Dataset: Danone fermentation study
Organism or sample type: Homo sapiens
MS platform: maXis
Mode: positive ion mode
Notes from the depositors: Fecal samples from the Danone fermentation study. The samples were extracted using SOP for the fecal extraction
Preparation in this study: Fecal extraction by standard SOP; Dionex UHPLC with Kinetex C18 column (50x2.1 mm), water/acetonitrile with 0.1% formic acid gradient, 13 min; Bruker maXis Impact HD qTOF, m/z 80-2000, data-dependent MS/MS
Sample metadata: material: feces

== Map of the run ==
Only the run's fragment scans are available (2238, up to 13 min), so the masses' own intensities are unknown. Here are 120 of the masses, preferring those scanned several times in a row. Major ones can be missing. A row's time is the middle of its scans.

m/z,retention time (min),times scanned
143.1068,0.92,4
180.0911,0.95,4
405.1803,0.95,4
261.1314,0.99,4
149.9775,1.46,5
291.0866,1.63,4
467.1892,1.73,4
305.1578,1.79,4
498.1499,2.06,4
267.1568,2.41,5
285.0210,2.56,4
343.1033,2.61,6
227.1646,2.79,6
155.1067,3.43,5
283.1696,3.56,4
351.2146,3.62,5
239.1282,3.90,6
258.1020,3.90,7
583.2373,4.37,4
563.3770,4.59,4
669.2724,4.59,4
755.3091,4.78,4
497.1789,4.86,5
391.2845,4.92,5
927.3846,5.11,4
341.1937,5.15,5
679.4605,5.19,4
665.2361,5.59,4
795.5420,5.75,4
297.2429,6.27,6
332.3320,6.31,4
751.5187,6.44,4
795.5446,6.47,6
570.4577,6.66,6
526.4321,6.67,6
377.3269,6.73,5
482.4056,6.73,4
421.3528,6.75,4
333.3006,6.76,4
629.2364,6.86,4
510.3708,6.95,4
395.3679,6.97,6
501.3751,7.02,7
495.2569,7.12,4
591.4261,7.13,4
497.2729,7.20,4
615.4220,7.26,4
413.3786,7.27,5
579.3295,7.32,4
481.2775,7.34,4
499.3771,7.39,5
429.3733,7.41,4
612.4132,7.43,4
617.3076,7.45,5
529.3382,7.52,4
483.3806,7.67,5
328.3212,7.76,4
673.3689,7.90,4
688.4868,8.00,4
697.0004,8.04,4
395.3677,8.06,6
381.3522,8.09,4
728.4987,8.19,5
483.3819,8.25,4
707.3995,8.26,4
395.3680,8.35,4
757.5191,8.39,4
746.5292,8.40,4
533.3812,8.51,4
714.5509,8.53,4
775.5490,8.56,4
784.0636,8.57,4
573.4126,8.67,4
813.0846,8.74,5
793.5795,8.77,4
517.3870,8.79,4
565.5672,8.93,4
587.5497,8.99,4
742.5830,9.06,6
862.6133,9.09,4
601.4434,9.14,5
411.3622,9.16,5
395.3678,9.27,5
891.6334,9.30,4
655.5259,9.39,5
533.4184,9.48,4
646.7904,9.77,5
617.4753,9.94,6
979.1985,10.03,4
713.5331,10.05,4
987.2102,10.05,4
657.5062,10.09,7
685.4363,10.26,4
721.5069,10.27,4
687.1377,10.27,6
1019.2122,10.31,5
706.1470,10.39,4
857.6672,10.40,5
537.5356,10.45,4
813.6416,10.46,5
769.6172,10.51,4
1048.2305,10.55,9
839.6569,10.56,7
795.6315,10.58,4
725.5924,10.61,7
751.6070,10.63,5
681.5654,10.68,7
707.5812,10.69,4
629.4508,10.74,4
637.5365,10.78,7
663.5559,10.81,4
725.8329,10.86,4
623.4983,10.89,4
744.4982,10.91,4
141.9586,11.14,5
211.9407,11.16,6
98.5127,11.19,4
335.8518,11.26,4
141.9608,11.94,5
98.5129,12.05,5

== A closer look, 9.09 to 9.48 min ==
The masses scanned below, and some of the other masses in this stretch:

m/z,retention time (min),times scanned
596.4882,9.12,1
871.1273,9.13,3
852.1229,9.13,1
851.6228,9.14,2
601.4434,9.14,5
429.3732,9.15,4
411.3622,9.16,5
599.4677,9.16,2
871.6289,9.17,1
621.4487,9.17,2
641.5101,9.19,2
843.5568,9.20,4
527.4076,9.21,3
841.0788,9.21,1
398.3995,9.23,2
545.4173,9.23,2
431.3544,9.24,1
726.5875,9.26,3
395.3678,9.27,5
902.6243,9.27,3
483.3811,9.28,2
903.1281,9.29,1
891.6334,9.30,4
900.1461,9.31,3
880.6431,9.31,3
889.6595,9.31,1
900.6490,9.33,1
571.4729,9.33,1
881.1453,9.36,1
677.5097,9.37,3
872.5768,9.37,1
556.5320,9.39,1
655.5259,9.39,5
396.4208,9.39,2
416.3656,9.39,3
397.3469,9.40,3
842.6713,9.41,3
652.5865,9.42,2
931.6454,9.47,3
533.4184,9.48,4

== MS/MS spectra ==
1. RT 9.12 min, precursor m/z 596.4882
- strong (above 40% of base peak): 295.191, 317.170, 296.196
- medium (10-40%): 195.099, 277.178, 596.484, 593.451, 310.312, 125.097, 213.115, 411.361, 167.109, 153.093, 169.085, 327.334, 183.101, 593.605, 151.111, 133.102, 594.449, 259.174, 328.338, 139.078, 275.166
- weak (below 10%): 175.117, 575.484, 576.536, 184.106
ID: By mass alone: 133.102 C10H13+, 125.097 C8H13O+.

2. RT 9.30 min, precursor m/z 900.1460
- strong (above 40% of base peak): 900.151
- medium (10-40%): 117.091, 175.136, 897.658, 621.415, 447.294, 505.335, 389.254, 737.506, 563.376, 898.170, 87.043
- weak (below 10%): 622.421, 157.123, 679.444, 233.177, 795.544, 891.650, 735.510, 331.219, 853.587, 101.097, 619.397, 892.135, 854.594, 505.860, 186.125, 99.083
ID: By mass alone: 157.123 C9H17O2+, 101.097 C6H13O+, 87.043 C4H7O2+.

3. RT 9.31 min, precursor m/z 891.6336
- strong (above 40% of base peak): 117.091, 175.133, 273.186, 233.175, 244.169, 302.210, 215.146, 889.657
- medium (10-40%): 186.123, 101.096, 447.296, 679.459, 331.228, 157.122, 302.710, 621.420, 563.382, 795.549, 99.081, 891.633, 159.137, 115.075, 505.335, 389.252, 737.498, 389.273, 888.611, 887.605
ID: By mass alone: 115.075 C6H11O2+, 101.096 C6H13O+.

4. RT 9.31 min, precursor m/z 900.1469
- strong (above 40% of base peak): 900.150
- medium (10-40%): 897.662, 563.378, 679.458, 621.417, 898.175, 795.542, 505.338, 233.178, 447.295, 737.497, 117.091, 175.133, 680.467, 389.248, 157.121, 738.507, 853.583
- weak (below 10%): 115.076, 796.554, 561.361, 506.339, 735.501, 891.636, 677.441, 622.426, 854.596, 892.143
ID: By mass alone: 117.091 C6H13O2+, 115.076 C6H11O2+.

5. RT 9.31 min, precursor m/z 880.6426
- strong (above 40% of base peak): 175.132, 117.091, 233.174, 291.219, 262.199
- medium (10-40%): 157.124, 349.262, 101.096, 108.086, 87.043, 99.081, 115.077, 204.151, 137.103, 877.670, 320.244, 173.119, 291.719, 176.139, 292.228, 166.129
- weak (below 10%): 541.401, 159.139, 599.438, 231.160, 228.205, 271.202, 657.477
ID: By mass alone: 117.091 C6H13O2+, 99.081 C6H11O+, 87.043 C4H7O2+.

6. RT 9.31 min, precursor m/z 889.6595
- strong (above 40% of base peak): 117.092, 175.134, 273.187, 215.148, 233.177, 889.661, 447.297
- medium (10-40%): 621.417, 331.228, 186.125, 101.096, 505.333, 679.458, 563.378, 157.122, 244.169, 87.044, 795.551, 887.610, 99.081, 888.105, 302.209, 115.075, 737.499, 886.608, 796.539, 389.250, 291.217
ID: By mass alone: 117.092 C6H13O2+, 99.081 C6H11O+, 87.044 C4H7O2+.

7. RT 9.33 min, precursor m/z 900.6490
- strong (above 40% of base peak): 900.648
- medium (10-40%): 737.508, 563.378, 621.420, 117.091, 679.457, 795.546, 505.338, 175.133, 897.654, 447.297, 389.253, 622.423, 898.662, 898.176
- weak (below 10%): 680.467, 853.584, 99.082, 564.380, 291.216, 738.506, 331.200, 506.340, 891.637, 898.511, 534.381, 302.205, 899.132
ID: By mass alone: 117.091 C6H13O2+.

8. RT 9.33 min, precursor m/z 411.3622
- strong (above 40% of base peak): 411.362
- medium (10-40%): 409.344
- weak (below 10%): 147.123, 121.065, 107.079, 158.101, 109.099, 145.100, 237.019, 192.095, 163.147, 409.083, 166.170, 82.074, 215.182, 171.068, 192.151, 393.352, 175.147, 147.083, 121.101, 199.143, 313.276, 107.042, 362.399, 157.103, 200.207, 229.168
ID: Fragments: 393.352 C29H45+, 163.147 C12H19+, 121.065 C8H9O+. Best ion formula, uncertain: C29H47O+.

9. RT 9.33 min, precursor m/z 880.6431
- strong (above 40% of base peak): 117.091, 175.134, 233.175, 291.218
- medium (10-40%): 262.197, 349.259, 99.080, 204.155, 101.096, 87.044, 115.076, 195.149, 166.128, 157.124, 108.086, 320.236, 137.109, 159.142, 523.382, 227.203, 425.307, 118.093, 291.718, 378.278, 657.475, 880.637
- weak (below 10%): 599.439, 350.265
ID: By mass alone: 115.076 C6H11O2+, 87.044 C4H7O2+.

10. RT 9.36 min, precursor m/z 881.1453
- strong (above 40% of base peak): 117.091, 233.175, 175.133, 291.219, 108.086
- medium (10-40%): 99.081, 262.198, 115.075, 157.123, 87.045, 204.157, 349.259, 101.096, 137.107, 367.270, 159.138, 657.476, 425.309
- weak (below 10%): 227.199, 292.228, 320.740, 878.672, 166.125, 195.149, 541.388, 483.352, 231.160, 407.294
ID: By mass alone: 137.107 C8H13N2+, 117.091 C6H13O2+, 115.075 C6H11O2+, 99.081 C6H11O+, 87.045 C4H7O2+.

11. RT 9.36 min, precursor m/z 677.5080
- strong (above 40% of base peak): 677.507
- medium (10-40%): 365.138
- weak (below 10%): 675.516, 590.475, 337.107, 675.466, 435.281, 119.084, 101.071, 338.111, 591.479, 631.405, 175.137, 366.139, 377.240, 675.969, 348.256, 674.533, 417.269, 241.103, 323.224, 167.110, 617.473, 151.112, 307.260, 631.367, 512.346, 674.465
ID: Best ion formula, uncertain: C37H70N2NaO7+. A better scan would help confirm this.

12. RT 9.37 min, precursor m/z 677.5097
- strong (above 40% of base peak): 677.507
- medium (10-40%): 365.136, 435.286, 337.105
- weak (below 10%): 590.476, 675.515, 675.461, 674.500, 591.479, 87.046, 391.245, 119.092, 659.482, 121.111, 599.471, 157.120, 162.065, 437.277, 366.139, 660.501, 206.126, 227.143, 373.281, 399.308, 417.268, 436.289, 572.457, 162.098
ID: Best ion formula, uncertain: C37H70N2NaO7+. A better scan would help confirm this.

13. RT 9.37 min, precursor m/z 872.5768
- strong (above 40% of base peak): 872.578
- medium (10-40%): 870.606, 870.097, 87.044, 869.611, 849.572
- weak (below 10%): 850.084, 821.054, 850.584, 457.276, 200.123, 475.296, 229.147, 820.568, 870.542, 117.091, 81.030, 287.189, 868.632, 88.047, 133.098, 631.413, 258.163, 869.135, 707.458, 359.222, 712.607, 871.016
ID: By mass alone: 117.091 C6H13O2+, 87.044 C4H7O2+.

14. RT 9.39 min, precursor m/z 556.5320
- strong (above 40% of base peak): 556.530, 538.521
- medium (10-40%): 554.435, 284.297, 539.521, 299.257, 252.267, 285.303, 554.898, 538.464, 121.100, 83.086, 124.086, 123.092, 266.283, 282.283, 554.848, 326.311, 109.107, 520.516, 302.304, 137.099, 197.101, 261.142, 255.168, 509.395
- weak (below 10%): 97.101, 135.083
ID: The ion is C34H70NO4+. A better scan would help confirm this.

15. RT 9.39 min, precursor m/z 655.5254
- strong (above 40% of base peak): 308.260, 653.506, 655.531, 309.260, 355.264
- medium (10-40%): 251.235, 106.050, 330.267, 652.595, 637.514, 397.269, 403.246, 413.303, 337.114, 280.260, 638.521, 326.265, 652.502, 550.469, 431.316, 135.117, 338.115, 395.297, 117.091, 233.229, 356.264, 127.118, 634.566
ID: Best ion formula, uncertain: C37H71N2O7+.

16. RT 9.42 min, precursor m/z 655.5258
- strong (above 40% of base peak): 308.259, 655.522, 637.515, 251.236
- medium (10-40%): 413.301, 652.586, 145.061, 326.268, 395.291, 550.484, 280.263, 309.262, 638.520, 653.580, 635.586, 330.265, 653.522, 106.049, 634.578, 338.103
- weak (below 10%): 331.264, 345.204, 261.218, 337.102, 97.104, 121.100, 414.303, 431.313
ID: Fragment formulas: 637.515 C37H69N2O6+, 413.301 C22H41N2O5+, 308.259 C19H34NO2+, 251.236 C17H31O+. C37H71N2O7+; most likely C37H70N2O7 as [M+H]+. No structure assigned.

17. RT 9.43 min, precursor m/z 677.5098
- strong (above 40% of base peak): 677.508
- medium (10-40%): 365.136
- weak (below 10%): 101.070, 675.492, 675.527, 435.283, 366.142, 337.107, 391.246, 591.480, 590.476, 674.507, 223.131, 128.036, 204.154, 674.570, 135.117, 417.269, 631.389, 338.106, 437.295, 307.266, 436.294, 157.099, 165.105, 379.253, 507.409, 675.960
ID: Elutes with scan 16, and the two masses fit one molecule, C37H70N2O7, as [M+H]+ there and [M+Na]+ here. So this ion is probably C37H70N2NaO7+.

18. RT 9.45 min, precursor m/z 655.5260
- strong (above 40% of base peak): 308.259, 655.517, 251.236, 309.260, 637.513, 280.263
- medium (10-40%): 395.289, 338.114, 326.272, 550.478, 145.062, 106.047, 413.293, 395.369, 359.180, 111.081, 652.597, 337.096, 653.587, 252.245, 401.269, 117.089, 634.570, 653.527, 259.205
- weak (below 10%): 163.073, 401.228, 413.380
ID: Losses from the precursor: H2O to 637.513. By mass alone: 111.081 C7H11O+.

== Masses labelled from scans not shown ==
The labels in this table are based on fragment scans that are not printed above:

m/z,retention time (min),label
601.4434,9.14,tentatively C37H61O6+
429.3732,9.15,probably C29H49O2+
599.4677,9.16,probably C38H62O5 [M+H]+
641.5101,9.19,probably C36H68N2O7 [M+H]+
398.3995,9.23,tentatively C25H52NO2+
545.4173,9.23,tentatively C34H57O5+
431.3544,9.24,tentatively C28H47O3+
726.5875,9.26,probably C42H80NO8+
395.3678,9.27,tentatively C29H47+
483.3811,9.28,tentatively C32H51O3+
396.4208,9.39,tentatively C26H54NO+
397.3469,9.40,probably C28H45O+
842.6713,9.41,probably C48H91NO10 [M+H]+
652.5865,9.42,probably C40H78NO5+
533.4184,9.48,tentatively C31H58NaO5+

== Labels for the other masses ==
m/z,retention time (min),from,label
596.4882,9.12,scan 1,not assigned
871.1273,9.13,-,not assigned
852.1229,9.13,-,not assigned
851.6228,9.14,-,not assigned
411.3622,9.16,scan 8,tentatively C29H47O+
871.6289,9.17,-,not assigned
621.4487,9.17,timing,probably [M+Na]+ of the molecule that gives 599.4677 (C38H62O5)
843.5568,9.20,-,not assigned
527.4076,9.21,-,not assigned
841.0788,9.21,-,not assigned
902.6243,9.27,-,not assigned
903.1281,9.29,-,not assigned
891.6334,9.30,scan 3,not assigned
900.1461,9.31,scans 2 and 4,not assigned
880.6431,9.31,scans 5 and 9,not assigned
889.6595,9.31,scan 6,not assigned
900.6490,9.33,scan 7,not assigned
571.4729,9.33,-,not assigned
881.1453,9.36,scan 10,not assigned
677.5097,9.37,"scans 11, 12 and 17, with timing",probably [M+Na]+ of the molecule that gives 655.5259 (C37H70N2O7)
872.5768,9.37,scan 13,not assigned
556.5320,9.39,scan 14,probably C34H70NO4+
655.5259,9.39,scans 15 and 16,probably C37H70N2O7 [M+H]+
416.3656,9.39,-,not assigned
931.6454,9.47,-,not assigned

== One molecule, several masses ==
- At 9.16 min, 2 masses probably come from one molecule, C38H62O5: 599.4677 [M+H]+ and 621.4487 [M+Na]+.
- At 9.39 min, 2 masses probably come from one molecule, C37H70N2O7: 655.5259 [M+H]+ and 677.5097 [M+Na]+.